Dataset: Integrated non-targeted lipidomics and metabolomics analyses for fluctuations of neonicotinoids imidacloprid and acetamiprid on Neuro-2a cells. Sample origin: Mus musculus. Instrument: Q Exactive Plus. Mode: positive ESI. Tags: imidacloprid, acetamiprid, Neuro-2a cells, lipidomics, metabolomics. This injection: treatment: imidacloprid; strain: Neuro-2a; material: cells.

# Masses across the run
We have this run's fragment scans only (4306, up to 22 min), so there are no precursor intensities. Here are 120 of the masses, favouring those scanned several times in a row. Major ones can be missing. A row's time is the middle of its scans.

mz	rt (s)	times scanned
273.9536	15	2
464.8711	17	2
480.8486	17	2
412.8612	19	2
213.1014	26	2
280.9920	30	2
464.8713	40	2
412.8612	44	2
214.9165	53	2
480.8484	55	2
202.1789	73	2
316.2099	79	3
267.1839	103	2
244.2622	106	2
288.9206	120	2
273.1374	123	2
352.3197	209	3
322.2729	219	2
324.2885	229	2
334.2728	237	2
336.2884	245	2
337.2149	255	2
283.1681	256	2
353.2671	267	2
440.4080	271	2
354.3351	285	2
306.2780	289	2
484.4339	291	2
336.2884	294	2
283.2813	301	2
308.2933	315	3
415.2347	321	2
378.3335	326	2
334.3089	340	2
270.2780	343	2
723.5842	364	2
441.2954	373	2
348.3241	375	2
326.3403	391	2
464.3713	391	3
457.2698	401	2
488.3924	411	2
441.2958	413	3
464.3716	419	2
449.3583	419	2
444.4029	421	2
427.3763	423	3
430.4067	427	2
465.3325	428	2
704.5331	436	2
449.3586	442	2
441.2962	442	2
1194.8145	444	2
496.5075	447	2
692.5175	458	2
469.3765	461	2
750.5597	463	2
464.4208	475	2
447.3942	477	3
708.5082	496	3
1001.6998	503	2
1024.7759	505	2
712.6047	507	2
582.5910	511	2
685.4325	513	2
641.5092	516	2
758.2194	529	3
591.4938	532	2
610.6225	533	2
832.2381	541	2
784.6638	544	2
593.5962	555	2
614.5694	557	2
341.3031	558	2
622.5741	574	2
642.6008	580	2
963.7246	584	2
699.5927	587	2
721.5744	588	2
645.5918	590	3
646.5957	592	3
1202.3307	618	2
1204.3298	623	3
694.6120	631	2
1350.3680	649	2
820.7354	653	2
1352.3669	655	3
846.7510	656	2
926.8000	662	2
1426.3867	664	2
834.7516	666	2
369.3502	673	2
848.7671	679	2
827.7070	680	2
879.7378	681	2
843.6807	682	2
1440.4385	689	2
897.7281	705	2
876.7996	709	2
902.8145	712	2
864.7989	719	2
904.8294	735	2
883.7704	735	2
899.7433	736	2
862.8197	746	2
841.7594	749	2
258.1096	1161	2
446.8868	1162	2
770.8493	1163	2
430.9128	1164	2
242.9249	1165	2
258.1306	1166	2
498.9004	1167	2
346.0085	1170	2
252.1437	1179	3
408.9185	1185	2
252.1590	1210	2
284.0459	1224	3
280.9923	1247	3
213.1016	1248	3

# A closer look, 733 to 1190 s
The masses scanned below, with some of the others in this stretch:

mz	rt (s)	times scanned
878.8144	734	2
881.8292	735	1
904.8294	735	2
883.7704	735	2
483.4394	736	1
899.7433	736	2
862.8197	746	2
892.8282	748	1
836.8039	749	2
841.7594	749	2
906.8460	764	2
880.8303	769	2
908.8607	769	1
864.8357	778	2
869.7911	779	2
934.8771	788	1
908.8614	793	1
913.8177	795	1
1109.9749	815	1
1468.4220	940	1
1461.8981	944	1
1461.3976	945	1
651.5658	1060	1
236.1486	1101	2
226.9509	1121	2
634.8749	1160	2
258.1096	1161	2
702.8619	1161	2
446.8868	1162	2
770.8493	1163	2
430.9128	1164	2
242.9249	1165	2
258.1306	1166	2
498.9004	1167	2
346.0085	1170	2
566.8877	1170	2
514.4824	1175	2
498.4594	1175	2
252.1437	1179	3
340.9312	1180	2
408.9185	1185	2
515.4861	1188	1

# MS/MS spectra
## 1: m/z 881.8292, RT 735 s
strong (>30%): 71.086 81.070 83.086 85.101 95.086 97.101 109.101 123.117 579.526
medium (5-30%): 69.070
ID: The ion is C54H109N2O6+. This ion alone may not settle the call. Confidence 0.91.
Peaks:
69.070 = C5H9+
71.086 = C5H11+
81.070 = C6H9+
83.086 = C6H11+
85.101 = C6H13+
95.086 = C7H11+
97.101 = C7H13+
109.101 = C8H13+

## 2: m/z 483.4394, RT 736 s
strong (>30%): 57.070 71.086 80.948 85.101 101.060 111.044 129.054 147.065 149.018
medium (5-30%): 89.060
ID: C30H59O4+; most likely C30H58O4 as [M+H]+. No structure assigned. Confidence 0.82. Class: Fatty Acyls.
Peaks:
57.070 = C4H9+
71.086 = C5H11+
85.101 = C6H13+
101.060 = C5H9O2+
111.044 = C6H7O2+
129.054 = C6H9O3+
147.065 = C6H11O4+
Ranked candidates for C30H58O4 [M+H]+:
bis(10-methylundecyl) hexanedioate, CC(C)CCCCCCCCCOC(=O)CCCCC(=O)OCCCCCCCCCC(C)C 18%
didodecyl hexanedioate, CCCCCCCCCCCCOC(=O)CCCCC(=O)OCCCCCCCCCCCC 11%
something else 71%

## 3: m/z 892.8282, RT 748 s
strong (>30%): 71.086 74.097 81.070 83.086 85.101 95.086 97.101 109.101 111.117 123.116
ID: The ion is C56H110NO6+. Confidence 0.96. Class: Glycerolipids.
Peaks:
71.086 = C5H11+
81.070 = C6H9+
83.086 = C6H11+
85.101 = C6H13+
95.086 = C7H11+
97.101 = C7H13+
109.101 = C8H13+
111.117 = C8H15+

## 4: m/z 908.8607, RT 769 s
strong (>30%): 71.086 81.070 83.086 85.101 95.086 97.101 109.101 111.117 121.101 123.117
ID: C57H114NO6+; most likely C57H110O6 as [M+NH4]+. No structure assigned. Confidence 0.88. Class: Glycerolipids.
Peaks:
71.086 = C5H11+
81.070 = C6H9+
83.086 = C6H11+
85.101 = C6H13+
95.086 = C7H11+
97.101 = C7H13+
109.101 = C8H13+
111.117 = C8H15+

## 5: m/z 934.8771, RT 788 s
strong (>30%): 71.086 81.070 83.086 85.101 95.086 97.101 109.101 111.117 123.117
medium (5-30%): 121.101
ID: Best ion formula, uncertain: C59H116NO6+.
Peaks:
71.086 = C5H11+
81.070 = C6H9+
83.086 = C6H11+
85.101 = C6H13+
95.086 = C7H11+
97.101 = C7H13+
109.101 = C8H13+
111.117 = C8H15+

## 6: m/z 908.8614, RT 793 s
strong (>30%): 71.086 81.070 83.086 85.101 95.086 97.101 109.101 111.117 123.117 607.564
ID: triacylglycerol; TG 54:0; C57H110O6; [M+NH4]+. Only the total of carbons and double bonds is known.
Peaks:
71.086 = C5H11+
81.070 = C6H9+
83.086 = C6H11+
85.101 = C6H13+
95.086 = C7H11+
97.101 = C7H13+
109.101 = C8H13+
111.117 = C8H15+
607.564 = C39H75O4+

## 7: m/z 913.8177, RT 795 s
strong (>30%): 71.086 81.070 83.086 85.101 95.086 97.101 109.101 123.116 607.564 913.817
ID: Comes out with scan 6, and together they fit one molecule, C57H110O6, as [M+NH4]+ there and [M+Na]+ here. The ion is then C57H110NaO6+.
Peaks:
71.086 = C5H11+
81.070 = C6H9+
83.086 = C6H11+
85.101 = C6H13+
95.086 = C7H11+
97.101 = C7H13+
109.101 = C8H13+
913.817 = C57H110NaO6+ (precursor)

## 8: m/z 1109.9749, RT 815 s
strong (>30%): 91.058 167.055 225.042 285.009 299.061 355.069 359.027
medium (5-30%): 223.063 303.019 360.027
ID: Reads as siloxane background ion. Confidence 0.95.

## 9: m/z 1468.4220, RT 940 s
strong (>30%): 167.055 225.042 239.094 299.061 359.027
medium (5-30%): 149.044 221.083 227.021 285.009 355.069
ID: Reads as siloxane background ion. Confidence 0.95.

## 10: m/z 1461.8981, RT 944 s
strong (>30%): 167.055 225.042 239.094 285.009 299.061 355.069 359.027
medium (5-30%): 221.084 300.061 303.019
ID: Reads as siloxane background ion. Confidence 0.95.

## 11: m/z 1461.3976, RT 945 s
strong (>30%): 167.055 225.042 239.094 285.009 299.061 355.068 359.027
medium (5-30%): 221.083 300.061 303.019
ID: Reads as siloxane background ion. Confidence 0.95.

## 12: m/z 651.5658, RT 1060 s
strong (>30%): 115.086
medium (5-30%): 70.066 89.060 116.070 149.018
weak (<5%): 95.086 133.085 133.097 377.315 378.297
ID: Fragments with one fitting formula: 116.070 C5H10NO2+, 115.086 C5H11N2O+, 89.060 C4H9O2+, 70.066 C4H8N+. Tentative formulas, best first: C39H75N2O5+ 0.21. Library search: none.

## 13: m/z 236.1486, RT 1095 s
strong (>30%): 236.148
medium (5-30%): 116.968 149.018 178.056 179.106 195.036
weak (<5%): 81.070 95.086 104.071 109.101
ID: Best ion formula, uncertain: C10H22NO5+. The call may need more than this one scan.

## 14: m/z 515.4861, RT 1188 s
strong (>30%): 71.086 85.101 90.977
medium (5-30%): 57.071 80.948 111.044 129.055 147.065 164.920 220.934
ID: Fragments with one fitting formula: 111.044 C6H7O2+, 85.101 C6H13+, 71.086 C5H11+, 57.071 C4H9+. Formula: undetermined. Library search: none.

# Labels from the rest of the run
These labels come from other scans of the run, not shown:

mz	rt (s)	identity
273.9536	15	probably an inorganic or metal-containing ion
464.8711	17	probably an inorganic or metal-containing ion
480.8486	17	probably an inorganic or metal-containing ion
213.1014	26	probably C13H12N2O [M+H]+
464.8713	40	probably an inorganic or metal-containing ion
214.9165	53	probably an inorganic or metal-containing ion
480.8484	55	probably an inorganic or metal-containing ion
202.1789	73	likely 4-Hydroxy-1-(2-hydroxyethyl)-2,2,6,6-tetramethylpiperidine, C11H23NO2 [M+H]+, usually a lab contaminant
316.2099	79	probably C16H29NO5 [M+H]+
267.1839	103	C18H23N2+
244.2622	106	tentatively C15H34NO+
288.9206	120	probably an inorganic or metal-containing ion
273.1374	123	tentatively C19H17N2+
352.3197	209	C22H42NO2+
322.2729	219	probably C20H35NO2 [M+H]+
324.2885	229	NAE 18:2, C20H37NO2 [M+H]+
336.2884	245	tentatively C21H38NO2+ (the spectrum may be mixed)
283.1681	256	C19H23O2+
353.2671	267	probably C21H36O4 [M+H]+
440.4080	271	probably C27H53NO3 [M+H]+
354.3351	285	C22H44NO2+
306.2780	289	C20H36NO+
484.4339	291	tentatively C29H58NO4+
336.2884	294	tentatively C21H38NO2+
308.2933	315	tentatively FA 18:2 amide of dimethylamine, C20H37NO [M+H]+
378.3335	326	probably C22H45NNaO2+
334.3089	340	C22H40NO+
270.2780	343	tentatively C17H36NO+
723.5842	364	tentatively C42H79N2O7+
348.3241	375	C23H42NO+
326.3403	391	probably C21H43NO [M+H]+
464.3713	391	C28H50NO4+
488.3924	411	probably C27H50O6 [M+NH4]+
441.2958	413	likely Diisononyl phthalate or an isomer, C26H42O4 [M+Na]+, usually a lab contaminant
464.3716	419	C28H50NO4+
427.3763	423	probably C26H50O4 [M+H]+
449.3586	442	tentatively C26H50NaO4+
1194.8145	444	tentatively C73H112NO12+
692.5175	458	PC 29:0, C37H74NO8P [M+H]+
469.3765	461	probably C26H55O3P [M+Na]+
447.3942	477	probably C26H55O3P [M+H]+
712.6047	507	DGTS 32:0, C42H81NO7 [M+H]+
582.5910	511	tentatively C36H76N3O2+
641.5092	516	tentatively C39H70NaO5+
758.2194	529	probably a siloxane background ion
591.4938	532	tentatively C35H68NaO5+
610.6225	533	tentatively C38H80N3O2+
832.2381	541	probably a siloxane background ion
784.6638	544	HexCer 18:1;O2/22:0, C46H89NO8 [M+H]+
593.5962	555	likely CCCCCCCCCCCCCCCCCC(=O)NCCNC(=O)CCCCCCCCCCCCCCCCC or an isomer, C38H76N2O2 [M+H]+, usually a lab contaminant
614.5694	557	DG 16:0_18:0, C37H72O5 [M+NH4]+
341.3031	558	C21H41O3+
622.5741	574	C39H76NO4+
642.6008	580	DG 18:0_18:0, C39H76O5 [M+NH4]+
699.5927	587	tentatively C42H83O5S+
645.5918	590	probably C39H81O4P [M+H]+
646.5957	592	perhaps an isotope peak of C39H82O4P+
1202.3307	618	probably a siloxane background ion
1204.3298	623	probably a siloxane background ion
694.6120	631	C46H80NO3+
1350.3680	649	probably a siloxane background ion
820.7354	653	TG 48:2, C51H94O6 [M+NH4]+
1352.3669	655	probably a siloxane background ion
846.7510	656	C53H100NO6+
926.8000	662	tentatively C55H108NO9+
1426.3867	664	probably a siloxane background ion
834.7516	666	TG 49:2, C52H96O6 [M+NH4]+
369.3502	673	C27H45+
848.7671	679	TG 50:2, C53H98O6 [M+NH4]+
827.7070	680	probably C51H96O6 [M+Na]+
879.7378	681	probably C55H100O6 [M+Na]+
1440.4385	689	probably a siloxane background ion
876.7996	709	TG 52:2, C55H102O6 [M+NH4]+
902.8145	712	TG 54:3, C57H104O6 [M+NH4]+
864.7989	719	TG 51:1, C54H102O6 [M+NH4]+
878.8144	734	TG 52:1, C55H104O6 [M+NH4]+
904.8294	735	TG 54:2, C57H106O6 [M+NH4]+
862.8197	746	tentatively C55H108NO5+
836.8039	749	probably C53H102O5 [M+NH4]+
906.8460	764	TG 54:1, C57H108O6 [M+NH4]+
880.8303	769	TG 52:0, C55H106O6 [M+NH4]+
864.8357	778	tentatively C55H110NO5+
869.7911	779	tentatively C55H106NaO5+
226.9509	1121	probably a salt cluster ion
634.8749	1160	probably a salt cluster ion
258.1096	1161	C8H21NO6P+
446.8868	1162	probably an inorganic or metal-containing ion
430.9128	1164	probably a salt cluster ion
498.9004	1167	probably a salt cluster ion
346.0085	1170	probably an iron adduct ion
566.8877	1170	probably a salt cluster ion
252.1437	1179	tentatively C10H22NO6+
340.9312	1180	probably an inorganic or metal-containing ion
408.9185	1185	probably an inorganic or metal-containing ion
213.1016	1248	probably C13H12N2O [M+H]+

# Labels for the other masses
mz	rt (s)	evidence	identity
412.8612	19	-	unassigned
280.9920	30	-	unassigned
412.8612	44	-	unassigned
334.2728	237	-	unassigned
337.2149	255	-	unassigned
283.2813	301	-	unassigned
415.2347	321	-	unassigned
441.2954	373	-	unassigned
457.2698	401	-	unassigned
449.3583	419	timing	probably [M+Na]+ of the molecule that gives 427.3763 (C26H50O4)
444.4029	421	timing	probably [M+NH4]+ of the molecule that gives 427.3763 (C26H50O4)
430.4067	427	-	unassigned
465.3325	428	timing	probably [M+K]+ of the molecule that gives 427.3763 (C26H50O4)
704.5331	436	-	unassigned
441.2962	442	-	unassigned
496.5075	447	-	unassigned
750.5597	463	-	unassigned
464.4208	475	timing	probably [M+NH4]+ of the molecule that gives 447.3942 (C26H55O3P)
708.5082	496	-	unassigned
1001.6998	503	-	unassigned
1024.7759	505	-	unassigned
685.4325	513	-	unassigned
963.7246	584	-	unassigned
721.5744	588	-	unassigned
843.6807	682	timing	probably [M+K]+ of the molecule that gives 827.7070 (C51H96O6)
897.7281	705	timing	probably [M+K]+ of the molecule that gives 876.7996 (TG 52:2)
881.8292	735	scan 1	probably C54H109N2O6+
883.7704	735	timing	probably [M+Na]+ of the molecule that gives 878.8144 (TG 52:1)
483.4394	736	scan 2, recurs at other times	probably C30H58O4 [M+H]+ (perhaps background, or a peak's tail)
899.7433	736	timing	probably [M+K]+ of the molecule that gives 878.8144 (TG 52:1)
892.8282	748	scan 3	C56H110NO6+
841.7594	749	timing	probably [M+Na]+ of the molecule that gives 836.8039 (C53H102O5)
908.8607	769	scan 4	probably C57H110O6 [M+NH4]+
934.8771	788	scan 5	tentatively C59H116NO6+
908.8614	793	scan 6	TG 54:0, C57H110O6 [M+NH4]+
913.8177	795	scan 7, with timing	probably [M+Na]+ of the molecule that gives 908.8614 (TG 54:0)
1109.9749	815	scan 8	probably a siloxane background ion
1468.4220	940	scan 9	probably a siloxane background ion
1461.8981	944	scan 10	probably a siloxane background ion
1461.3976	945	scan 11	probably a siloxane background ion
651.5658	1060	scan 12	unassigned
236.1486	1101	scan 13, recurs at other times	tentatively C10H22NO5+ (perhaps background, or a peak's tail)
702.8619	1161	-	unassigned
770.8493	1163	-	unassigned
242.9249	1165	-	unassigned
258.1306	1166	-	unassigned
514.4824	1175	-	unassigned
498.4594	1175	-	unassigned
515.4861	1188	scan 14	unassigned
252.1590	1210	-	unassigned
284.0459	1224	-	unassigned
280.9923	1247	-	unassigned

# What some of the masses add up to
- At 423 s, 4 masses probably come from one molecule, C26H50O4: 427.3763 [M+H]+, 449.3583 [M+Na]+, 444.4029 [M+NH4]+ and 465.3325 [M+K]+.
- At 477 s, 2 masses probably come from one molecule, C26H55O3P: 447.3942 [M+H]+ and 464.4208 [M+NH4]+.
- At 680 s, 2 masses probably come from one molecule, C51H96O6: 827.7070 [M+Na]+ and 843.6807 [M+K]+.
- At 709 s, 2 masses probably come from one molecule, TG 52:2 (C55H102O6): 876.7996 [M+NH4]+ and 897.7281 [M+K]+.
- At 734 s, 3 masses probably come from one molecule, TG 52:1 (C55H104O6): 878.8144 [M+NH4]+, 883.7704 [M+Na]+ and 899.7433 [M+K]+.
- At 749 s, 2 masses probably come from one molecule, C53H102O5: 836.8039 [M+NH4]+ and 841.7594 [M+Na]+.
- At 793 s, 2 masses probably come from one molecule, TG 54:0 (C57H110O6): 908.8614 [M+NH4]+ and 913.8177 [M+Na]+.